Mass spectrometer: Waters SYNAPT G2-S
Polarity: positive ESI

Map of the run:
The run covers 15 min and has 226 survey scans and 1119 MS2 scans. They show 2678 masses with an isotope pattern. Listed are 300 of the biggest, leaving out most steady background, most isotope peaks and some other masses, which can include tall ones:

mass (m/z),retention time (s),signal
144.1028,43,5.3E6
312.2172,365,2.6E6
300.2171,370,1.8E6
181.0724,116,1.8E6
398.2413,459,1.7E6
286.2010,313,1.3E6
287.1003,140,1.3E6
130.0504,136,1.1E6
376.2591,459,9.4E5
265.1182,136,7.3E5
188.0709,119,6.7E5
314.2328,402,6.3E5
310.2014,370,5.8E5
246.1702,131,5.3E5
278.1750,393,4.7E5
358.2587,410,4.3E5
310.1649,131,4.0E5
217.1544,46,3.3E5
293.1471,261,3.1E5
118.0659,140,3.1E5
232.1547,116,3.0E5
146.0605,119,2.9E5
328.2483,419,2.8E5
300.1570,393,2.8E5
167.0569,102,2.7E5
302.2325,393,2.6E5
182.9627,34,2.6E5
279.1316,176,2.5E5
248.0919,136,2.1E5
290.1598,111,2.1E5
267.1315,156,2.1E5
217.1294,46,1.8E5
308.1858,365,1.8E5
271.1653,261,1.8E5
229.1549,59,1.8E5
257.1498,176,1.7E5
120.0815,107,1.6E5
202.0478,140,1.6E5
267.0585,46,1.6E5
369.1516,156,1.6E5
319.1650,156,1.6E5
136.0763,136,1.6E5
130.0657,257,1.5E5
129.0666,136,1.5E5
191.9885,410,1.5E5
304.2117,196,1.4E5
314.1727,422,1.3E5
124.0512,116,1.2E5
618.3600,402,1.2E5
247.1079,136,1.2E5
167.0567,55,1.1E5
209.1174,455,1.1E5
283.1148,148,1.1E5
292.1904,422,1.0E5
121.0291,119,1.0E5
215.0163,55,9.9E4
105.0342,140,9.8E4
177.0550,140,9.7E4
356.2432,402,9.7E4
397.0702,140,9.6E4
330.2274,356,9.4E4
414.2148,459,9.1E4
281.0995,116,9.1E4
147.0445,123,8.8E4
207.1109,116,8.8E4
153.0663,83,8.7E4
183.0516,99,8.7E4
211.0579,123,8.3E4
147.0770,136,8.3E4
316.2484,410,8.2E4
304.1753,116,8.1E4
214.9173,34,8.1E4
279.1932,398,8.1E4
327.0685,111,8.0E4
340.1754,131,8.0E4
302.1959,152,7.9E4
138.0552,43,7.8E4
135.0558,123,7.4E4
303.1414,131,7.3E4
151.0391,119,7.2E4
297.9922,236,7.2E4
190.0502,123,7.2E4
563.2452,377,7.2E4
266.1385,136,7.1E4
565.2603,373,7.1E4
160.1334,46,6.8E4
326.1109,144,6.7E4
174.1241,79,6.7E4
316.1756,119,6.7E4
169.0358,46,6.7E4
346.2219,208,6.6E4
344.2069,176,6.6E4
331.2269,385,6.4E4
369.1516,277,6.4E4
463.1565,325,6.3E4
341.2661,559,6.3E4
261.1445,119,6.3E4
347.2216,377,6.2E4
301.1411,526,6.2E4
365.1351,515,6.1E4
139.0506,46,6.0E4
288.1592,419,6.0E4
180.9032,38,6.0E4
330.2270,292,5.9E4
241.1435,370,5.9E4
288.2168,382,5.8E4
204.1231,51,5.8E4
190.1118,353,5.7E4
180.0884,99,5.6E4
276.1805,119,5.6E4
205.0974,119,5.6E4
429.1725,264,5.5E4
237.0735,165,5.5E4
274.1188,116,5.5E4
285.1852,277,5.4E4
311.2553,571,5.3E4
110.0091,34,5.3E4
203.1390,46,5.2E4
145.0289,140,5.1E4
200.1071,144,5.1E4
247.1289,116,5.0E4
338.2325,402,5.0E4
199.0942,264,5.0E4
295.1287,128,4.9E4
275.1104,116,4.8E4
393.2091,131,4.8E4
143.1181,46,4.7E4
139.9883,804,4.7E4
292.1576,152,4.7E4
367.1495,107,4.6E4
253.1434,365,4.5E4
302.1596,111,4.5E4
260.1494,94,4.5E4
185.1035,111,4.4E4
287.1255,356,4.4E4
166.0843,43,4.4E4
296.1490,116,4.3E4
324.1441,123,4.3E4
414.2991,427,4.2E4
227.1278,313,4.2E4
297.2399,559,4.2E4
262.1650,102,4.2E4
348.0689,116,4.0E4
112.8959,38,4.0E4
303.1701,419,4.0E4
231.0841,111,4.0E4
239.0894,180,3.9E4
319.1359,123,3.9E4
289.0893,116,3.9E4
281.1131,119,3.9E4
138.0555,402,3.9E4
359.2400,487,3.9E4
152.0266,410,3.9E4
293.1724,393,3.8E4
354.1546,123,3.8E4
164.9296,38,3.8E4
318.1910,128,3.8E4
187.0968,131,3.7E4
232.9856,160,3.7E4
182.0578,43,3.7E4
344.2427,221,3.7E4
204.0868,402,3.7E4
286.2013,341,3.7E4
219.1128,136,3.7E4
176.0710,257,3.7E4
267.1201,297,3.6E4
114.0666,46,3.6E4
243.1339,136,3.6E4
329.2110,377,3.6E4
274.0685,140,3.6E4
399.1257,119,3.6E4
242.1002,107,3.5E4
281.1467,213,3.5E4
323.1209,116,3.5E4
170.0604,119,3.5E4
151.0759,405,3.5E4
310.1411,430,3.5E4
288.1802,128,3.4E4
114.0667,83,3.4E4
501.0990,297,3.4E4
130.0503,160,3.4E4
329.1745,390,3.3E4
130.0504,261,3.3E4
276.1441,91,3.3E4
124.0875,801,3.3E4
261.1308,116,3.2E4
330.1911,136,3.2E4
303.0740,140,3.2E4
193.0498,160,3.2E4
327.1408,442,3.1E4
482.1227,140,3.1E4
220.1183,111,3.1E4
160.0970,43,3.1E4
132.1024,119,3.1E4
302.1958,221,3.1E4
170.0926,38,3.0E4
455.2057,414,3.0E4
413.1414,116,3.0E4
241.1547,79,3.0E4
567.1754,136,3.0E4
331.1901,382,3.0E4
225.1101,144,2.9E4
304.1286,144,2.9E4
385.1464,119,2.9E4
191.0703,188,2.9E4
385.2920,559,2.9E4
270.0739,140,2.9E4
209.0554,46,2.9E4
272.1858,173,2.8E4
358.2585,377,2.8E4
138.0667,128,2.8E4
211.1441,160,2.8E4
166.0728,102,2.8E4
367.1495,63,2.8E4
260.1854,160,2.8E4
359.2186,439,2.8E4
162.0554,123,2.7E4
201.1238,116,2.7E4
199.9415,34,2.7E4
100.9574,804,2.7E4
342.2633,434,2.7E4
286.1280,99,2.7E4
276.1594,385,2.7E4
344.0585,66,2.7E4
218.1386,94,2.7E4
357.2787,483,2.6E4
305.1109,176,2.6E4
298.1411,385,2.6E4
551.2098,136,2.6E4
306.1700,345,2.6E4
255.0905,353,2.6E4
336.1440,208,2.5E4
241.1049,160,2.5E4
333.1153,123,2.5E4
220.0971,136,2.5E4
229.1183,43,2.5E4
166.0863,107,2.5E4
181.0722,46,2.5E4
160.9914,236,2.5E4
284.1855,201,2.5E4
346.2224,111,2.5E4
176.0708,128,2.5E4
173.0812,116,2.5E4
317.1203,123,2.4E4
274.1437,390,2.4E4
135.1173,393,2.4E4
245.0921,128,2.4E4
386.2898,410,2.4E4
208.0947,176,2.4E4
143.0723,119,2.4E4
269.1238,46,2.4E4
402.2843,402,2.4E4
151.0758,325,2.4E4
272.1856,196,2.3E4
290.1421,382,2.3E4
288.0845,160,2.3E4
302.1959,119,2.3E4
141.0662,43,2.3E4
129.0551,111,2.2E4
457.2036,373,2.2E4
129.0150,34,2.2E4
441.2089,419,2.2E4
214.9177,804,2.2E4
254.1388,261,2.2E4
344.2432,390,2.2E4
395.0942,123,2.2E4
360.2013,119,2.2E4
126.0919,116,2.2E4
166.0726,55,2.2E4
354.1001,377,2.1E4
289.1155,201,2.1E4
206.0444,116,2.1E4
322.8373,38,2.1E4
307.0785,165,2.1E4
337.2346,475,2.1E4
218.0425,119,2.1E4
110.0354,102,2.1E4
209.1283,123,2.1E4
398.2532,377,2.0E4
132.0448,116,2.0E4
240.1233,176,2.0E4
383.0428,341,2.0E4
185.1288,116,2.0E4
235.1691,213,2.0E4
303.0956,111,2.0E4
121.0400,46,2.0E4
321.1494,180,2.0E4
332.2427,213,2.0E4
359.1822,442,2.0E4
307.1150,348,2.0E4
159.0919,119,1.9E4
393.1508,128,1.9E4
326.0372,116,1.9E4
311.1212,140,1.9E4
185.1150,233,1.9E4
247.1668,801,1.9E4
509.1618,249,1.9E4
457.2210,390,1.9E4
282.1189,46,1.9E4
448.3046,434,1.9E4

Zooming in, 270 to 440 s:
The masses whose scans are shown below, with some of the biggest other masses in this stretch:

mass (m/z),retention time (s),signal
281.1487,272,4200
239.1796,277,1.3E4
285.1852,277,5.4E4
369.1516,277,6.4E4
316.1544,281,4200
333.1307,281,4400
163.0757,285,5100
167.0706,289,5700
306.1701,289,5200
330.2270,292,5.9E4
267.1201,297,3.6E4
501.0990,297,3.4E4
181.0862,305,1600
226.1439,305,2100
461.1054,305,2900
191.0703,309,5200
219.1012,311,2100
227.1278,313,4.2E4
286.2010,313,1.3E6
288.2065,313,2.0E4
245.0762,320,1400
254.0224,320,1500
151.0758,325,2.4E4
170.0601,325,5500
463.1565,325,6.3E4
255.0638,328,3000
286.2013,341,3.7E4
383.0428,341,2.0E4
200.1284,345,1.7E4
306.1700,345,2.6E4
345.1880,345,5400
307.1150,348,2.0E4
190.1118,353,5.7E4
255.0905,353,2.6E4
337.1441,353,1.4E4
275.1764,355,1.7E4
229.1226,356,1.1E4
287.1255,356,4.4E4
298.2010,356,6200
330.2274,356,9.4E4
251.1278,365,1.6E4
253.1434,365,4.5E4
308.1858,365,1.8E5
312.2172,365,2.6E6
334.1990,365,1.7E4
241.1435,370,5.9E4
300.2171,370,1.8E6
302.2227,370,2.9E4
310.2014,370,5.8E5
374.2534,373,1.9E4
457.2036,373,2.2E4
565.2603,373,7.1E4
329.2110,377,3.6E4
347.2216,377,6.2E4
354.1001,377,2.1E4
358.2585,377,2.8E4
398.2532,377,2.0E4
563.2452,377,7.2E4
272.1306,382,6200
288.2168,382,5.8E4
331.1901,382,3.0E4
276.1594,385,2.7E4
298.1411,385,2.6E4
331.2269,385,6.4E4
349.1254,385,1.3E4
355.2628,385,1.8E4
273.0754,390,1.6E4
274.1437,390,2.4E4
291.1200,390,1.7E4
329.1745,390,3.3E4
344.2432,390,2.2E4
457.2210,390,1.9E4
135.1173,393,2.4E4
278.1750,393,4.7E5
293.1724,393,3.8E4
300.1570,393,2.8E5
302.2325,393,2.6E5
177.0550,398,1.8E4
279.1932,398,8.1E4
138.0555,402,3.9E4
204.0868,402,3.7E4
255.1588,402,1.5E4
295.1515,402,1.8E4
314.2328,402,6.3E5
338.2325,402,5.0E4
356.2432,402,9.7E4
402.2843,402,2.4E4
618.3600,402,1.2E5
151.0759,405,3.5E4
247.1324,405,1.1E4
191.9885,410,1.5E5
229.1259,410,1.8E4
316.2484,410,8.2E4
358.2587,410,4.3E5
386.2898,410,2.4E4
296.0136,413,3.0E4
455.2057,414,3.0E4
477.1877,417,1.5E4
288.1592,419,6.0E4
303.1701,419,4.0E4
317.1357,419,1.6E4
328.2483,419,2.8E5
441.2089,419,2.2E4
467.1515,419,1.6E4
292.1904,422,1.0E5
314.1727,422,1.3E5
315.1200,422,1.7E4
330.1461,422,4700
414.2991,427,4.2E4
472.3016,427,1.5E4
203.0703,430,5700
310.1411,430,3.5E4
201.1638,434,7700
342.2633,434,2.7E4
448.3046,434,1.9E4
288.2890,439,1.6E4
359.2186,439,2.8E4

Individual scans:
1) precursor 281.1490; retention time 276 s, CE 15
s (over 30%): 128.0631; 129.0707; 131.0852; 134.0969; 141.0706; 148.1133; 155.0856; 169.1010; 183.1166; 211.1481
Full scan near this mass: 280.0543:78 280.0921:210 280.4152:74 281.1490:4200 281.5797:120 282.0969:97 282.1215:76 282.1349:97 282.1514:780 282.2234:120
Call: Best ion formula, uncertain: C14H21N2O4+. A better scan would help confirm this.

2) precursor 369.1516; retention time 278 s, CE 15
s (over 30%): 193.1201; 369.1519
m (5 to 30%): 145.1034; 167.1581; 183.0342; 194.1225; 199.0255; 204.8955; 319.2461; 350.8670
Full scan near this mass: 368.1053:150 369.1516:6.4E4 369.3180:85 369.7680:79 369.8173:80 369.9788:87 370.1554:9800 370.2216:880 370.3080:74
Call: Best ion formula, uncertain: C16H26NaO8+.

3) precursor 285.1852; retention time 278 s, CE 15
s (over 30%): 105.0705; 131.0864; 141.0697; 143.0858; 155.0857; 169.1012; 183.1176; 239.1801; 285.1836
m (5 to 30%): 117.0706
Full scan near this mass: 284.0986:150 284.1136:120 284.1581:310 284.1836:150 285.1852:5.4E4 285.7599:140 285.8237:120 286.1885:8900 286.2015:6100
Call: Composition C19H25O2+; not identified further.

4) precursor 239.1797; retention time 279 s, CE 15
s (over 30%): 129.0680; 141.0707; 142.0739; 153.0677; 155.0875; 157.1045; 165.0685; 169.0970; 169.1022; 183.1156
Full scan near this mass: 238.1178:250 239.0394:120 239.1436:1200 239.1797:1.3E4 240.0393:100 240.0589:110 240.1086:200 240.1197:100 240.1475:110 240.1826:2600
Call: Appears at about the same time as scan 3, which has this ion among its fragments, so it may be a piece broken off in the ion source. Without that clue: Best ion formula, uncertain: C18H23+. Much of the strong signal is not assigned to this ion.

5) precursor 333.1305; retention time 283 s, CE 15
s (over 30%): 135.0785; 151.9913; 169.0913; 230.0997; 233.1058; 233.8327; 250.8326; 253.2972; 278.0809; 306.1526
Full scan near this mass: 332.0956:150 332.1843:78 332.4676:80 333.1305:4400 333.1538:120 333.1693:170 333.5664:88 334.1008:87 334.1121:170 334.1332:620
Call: Best ion formula, uncertain: C16H22NaO6+. Another ion of the same compound would help confirm this. Much of the strong signal is not assigned to this ion.

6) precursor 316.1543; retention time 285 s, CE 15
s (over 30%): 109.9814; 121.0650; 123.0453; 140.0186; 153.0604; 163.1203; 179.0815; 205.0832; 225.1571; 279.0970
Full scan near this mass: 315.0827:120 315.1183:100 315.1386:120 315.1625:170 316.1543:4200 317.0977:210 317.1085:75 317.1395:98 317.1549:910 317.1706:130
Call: Best ion formula, uncertain: C18H22NO4+. Much of the strong signal is not assigned to this ion.

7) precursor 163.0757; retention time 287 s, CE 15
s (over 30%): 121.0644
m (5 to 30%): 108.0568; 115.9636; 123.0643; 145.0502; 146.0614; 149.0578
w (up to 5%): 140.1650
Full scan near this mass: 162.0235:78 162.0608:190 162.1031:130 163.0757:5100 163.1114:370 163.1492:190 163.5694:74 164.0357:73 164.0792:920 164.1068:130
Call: Best ion formula, uncertain: C10H11O2+.
Structure candidates for C10H10O2 [M+H]+, most likely first:
- 1,4-Diacetylbenzene, CC(=O)c1ccc(C(C)=O)cc1 (0.12)
- 3-ethynyl-3-prop-2-ynylpentane-2,4-dione, C#CCC(C#C)(C(C)=O)C(C)=O (0.03)
- none of these (0.85)

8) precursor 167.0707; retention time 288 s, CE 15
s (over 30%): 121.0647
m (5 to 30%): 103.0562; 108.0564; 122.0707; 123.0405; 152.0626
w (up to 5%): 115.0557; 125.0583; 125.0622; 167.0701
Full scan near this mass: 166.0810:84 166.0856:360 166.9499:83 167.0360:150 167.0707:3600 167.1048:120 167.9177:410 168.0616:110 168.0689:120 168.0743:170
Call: Ion C9H11O3+, likely [M+H]+ of C9H10O3; structure open. A better scan would help confirm this.
Structure candidates for C9H10O3 [M+H]+, most likely first:
- 3-Methoxyphenylacetic acid, COc1cccc(CC(=O)O)c1 (0.19)
- none of these (0.81)

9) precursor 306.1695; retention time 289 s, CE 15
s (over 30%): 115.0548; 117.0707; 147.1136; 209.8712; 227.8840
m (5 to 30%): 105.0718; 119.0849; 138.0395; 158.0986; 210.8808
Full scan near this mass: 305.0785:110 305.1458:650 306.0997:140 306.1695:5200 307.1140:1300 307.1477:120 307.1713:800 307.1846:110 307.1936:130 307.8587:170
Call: Best ion formula, uncertain: C17H24NO4+. Much of the strong signal is not assigned to this ion.

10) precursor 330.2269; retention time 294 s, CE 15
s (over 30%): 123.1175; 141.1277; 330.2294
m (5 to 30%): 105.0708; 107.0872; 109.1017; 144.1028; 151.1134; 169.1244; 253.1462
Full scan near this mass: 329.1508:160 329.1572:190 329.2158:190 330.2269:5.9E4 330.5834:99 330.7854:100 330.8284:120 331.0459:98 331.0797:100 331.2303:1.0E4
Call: Best ion formula, uncertain: C17H32NO5+.

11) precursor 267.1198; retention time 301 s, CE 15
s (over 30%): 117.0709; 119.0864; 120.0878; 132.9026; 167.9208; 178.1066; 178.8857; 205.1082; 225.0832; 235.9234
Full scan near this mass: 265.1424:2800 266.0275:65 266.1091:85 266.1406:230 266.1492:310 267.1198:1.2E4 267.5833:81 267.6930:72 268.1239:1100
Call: Small ions: 117.0709 C9H9+.

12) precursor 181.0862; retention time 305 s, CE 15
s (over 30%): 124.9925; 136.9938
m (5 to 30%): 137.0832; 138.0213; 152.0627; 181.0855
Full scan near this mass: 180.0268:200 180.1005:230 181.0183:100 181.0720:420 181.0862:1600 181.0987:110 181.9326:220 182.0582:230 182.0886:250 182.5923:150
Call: Composition C10H13O3+; not identified further. A better scan would help confirm this. Much of the strong signal is not assigned to this ion. The spectrum may be mixed.

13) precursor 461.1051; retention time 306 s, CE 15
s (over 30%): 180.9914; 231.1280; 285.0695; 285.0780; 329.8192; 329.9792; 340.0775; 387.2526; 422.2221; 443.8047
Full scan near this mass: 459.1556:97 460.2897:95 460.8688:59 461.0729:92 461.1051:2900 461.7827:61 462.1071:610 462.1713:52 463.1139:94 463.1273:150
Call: Best ion formula, uncertain: C22H21O11+. A better scan would help confirm this. Much of the strong signal is not assigned to this ion.

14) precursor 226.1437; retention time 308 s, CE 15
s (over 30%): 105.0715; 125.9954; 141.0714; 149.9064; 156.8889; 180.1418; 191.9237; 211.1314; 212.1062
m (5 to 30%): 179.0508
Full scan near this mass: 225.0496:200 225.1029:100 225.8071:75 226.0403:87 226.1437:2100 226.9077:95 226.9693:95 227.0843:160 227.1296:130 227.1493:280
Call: Best ion formula, uncertain: C12H20NO3+. Much of the strong signal is not assigned to this ion.

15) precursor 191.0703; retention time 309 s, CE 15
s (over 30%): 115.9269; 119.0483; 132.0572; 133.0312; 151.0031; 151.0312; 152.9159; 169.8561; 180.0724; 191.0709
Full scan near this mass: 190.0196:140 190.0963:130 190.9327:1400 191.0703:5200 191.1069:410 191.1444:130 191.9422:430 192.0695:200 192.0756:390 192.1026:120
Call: Best ion formula, uncertain: C11H11O3+. Much of the strong signal is not assigned to this ion.

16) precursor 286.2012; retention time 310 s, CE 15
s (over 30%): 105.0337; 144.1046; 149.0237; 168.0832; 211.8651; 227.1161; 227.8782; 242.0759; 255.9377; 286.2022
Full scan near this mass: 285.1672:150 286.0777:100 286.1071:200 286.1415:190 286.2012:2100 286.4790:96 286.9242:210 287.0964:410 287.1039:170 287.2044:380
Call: Composition C15H28NO4+; not identified further. A better scan would help confirm this. Much of the strong signal is not assigned to this ion.

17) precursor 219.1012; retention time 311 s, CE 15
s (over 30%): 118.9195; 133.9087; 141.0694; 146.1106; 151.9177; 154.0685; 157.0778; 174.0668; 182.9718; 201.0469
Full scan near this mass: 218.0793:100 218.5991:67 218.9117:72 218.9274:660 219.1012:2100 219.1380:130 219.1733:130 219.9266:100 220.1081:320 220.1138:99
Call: Best ion formula, uncertain: C13H15O3+. A better scan would help confirm this. Much of the strong signal is not assigned to this ion.

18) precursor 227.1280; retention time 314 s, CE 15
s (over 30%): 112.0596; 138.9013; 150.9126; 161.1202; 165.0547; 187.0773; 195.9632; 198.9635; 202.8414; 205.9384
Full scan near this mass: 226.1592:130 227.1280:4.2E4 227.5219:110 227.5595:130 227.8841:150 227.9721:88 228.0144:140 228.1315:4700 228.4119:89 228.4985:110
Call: Best ion formula, uncertain: C12H19O4+. Possibly formed in the source. Much of the strong signal is not assigned to this ion.

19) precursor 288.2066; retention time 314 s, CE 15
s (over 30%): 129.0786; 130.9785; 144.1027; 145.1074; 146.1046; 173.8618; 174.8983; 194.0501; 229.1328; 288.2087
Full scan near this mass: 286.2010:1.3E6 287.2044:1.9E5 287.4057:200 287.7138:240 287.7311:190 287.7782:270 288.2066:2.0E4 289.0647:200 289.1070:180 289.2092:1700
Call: Precursor loses C3H9N to 229.1328.

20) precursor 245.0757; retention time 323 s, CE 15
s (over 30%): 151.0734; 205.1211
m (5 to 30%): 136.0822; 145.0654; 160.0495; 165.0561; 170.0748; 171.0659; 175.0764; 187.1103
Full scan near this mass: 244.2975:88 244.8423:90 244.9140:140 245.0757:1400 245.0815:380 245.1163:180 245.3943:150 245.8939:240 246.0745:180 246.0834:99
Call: Not annotated. The spectrum may be mixed.

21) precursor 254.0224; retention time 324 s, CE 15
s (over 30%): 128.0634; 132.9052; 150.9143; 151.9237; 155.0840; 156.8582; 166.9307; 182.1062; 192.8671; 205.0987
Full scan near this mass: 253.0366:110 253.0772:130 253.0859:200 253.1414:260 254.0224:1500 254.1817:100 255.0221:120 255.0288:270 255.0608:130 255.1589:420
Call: No annotation.

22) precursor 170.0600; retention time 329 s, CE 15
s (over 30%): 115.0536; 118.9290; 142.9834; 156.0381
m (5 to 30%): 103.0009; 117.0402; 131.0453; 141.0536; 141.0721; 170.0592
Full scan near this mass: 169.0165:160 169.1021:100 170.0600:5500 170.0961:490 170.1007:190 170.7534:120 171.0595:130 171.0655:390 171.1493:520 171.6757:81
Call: Composition C11H8NO+; not identified further. A better scan would help confirm this. Much of the strong signal is not assigned to this ion.

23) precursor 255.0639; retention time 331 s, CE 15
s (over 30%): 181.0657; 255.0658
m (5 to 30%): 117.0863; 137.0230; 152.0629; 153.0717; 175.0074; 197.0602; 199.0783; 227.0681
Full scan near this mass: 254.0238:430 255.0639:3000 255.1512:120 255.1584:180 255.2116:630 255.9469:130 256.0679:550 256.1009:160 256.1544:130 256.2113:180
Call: Composition C15H11O4+; not identified further.

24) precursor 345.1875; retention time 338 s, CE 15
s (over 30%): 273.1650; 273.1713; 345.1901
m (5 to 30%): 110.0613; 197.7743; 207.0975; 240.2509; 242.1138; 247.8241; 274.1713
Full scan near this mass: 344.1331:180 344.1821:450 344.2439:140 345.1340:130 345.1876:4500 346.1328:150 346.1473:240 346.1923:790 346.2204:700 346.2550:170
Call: Composition C15H30NaO7+; not identified further. A better scan would help confirm this.

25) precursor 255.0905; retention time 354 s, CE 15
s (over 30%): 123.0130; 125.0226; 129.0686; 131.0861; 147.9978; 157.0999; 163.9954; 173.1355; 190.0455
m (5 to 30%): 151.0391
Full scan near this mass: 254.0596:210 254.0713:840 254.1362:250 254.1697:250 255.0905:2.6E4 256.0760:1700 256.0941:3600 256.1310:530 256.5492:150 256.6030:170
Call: Small ions: 131.0861 C10H11+.

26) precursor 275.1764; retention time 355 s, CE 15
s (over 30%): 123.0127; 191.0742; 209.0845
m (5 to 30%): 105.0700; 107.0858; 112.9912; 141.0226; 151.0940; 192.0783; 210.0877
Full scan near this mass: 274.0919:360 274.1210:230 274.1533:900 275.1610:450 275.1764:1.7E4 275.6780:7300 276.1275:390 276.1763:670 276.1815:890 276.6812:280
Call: Small ions: 107.0858 C8H11+, 105.0700 C8H9+.

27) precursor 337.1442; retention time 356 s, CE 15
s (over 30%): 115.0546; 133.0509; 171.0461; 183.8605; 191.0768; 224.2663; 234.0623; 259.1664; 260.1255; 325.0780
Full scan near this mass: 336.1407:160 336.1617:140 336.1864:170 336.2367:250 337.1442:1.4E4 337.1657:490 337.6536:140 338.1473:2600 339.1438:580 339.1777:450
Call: Small ions: 115.0546 C9H7+.

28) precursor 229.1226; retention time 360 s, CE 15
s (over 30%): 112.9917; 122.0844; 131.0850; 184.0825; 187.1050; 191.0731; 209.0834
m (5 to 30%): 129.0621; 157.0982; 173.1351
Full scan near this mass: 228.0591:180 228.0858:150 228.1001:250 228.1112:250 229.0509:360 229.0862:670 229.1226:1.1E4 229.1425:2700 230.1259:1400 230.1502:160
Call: Best ion formula, uncertain: C15H17O2+. Another ion of the same compound would help confirm this. Much of the strong signal is not assigned to this ion.

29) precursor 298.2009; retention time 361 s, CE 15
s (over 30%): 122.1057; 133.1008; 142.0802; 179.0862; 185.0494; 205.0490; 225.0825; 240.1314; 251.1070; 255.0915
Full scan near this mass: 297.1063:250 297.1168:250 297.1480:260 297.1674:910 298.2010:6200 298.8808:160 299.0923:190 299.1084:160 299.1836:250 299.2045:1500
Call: Composition C16H28NO4+; not identified further. A better scan would help confirm this. Much of the strong signal is not assigned to this ion.

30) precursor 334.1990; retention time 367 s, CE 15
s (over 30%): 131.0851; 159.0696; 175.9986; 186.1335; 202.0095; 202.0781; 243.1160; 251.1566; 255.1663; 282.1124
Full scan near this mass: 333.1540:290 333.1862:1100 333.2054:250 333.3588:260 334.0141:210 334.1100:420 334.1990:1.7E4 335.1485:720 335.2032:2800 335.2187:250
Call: Composition C17H29NNaO4+; not identified further. Another ion of the same compound would help confirm this. Much of the strong signal is not assigned to this ion.

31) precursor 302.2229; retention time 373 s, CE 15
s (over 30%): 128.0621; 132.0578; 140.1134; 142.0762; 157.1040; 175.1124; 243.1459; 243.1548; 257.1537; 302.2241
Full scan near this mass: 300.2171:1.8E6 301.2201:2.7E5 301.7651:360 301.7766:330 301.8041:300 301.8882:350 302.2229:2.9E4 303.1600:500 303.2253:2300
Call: Best ion formula, uncertain: C16H30NO4+. What was isolated is the M+2 isotope of that ion.

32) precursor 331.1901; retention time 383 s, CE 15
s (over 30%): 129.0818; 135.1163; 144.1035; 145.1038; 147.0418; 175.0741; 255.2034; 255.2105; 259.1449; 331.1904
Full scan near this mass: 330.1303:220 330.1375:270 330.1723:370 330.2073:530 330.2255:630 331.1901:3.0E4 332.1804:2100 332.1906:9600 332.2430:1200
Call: Best ion formula, uncertain: C20H27O4+. Much of the strong signal is not assigned to this ion.

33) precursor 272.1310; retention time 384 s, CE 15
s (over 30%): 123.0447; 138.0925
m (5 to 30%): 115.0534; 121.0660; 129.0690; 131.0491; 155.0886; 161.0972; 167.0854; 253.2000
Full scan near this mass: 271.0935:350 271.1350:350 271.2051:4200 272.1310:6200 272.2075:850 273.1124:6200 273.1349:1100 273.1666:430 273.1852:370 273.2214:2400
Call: Candidate ion formulas, none certain: C13H22NO3S+ 0.81. If right, neutral C13H21NO3S, [M+H]+. Small ions: 138.0925 C8H12NO+, 121.0660 C8H9O+.

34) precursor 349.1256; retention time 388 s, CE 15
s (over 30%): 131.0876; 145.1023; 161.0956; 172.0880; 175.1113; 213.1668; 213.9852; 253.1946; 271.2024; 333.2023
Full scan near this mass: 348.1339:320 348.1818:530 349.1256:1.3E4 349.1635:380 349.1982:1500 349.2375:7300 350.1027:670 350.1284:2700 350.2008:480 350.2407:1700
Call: Small ions: 145.1023 C11H13+.

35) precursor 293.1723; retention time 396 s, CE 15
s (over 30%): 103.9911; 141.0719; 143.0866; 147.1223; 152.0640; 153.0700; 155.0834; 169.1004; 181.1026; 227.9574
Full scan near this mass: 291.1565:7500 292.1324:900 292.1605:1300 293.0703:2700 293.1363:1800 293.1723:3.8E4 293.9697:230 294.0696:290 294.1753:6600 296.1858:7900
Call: No confident match or formula.

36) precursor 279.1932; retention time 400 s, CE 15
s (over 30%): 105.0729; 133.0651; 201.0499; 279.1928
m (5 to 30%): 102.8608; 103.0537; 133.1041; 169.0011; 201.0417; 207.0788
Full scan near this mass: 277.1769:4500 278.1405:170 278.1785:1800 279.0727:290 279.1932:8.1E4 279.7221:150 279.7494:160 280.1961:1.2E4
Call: No confident match or formula.

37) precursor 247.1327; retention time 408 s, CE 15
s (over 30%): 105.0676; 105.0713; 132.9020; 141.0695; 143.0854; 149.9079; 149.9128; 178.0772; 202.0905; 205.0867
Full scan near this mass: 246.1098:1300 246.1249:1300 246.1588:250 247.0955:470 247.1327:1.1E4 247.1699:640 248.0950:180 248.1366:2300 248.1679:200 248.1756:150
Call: Composition C15H19O3+; not identified further. Much of the strong signal is not assigned to this ion.

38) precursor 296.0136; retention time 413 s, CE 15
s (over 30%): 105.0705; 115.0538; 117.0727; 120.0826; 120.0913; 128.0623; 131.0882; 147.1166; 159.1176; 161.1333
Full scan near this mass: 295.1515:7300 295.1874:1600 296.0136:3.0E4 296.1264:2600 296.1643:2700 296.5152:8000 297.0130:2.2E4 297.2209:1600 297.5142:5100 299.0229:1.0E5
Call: Not annotated.

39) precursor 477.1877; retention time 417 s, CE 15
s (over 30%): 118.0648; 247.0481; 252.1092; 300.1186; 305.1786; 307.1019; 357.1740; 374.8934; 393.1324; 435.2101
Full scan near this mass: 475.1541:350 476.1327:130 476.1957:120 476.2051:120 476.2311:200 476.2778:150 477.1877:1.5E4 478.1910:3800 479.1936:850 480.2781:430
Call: Unknown.

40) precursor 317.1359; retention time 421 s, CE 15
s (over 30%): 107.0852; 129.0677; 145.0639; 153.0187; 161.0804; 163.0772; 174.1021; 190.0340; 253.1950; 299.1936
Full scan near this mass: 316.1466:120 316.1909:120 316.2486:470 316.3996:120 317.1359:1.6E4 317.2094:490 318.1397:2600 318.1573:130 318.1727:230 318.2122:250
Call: Unassigned.

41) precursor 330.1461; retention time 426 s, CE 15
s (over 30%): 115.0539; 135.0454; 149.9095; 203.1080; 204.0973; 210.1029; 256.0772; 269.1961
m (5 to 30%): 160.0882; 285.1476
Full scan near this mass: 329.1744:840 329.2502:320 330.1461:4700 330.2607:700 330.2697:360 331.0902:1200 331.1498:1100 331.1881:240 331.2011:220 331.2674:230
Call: Best ion formula, uncertain: C17H25KNO3+. Another ion of the same compound would help confirm this.

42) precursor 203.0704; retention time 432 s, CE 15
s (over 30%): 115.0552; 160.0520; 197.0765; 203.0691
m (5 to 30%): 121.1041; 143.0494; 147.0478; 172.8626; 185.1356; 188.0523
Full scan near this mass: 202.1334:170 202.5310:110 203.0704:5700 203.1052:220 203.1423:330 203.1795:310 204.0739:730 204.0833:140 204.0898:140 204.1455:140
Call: Composition C12H11O3+; not identified further.

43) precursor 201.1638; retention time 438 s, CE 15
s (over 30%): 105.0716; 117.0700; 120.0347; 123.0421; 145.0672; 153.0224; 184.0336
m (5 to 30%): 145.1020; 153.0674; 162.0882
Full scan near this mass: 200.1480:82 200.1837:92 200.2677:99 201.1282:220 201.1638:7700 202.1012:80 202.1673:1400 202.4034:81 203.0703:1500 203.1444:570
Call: Best ion formula, uncertain: C15H21+. Possibly formed in the source. Much of the strong signal is not assigned to this ion.

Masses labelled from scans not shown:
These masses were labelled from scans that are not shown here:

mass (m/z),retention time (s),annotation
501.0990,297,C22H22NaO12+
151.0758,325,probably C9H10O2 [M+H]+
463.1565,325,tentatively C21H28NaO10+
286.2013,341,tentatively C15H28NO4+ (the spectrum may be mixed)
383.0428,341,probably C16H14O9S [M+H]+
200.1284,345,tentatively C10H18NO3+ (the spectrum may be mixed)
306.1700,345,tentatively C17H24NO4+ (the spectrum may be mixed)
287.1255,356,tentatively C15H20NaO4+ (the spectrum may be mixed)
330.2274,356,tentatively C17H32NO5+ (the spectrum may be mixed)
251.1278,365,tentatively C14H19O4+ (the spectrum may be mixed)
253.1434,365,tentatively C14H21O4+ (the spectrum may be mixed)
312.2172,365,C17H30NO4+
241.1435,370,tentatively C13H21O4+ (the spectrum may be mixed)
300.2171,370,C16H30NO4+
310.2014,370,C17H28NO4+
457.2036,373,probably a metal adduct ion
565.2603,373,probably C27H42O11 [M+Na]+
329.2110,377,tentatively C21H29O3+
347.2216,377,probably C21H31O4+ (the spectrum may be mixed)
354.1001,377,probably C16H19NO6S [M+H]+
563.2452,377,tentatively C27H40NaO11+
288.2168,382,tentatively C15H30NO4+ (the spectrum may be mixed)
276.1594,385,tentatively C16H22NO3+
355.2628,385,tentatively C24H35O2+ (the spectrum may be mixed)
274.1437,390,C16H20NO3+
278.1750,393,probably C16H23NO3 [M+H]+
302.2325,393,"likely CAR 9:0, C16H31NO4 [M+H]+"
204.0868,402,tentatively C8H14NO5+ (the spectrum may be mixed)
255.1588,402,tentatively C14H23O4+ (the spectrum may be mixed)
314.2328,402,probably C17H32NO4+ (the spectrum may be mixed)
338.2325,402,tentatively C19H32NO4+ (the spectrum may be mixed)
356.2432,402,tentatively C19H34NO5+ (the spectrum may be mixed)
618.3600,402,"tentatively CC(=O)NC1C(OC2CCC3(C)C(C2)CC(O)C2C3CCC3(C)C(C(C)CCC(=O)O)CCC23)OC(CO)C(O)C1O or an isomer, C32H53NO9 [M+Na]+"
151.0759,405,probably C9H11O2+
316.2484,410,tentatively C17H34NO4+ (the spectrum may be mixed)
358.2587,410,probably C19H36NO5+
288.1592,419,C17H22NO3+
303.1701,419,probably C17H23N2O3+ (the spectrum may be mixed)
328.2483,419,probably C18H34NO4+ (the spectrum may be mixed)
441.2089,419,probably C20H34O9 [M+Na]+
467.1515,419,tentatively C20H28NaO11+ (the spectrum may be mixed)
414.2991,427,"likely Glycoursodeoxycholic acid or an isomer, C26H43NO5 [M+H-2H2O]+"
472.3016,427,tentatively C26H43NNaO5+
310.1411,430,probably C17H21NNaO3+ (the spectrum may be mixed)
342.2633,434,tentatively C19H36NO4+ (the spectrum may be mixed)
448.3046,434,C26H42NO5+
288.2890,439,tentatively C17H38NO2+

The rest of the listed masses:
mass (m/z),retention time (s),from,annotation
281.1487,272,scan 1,tentatively C14H21N2O4+
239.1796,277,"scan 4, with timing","C18H23+, probably an in-source fragment of the molecule that gives 285.1852 (C19H25O2+)"
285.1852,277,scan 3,C19H25O2+
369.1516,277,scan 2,tentatively C16H26NaO8+
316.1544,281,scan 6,tentatively C18H22NO4+ (the spectrum may be mixed)
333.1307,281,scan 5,tentatively C16H22NaO6+ (the spectrum may be mixed)
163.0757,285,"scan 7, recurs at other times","tentatively C10H11O2+ (perhaps background, or a peak's tail)"
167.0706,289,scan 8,probably C9H10O3 [M+H]+
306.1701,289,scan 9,tentatively C17H24NO4+ (the spectrum may be mixed)
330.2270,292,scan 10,tentatively C17H32NO5+
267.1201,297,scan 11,unassigned
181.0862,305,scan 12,probably C10H13O3+ (the spectrum may be mixed)
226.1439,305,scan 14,tentatively C12H20NO3+ (the spectrum may be mixed)
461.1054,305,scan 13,tentatively C22H21O11+ (the spectrum may be mixed)
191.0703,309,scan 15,tentatively C11H11O3+ (the spectrum may be mixed)
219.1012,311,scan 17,tentatively C13H15O3+ (the spectrum may be mixed)
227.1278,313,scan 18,tentatively C12H19O4+ (the spectrum may be mixed)
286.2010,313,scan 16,probably C15H28NO4+ (the spectrum may be mixed)
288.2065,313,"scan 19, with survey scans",probably an isotope peak of 286.2010
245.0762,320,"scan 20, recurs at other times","unassigned (perhaps background, or a peak's tail)"
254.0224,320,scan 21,unassigned
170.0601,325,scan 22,probably C11H8NO+ (the spectrum may be mixed)
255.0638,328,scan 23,probably C15H11O4+
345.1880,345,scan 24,probably C15H30NaO7+
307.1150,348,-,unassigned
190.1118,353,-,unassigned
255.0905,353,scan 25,unassigned
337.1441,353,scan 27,unassigned
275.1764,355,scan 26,unassigned
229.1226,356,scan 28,tentatively C15H17O2+ (the spectrum may be mixed)
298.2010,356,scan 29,probably C16H28NO4+ (the spectrum may be mixed)
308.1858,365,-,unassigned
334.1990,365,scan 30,probably C17H29NNaO4+ (the spectrum may be mixed)
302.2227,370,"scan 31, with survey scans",probably an isotope peak of 300.2171
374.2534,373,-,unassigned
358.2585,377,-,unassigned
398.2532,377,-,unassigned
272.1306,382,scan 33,unassigned
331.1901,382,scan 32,tentatively C20H27O4+ (the spectrum may be mixed)
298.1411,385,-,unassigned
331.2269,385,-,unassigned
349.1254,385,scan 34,unassigned
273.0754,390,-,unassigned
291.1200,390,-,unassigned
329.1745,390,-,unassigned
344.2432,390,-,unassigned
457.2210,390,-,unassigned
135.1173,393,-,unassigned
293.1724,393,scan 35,unassigned
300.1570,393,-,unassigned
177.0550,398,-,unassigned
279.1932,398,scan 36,unassigned
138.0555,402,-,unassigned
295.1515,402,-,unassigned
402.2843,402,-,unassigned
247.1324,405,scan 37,probably C15H19O3+ (the spectrum may be mixed)
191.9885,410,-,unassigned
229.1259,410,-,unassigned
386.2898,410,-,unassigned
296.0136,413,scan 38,unassigned
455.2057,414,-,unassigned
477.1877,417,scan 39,unassigned
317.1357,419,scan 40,unassigned
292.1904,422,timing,probably [M+H]+ of the molecule that gives 330.1461 (tentatively C17H25NO3)
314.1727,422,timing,probably [M+Na]+ of the molecule that gives 330.1461 (tentatively C17H25NO3)
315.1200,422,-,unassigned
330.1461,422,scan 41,"tentatively C17H25KNO3+, which with 292.1904 and 314.1727 fits [M+K]+ of C17H25NO3"
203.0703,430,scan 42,probably C12H11O3+
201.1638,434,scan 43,tentatively C15H21+ (the spectrum may be mixed)
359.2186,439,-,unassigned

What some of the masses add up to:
- At 422 s, 3 masses probably come from one molecule, C17H25NO3: 330.1461 [M+K]+, 292.1904 [M+H]+ and 314.1727 [M+Na]+.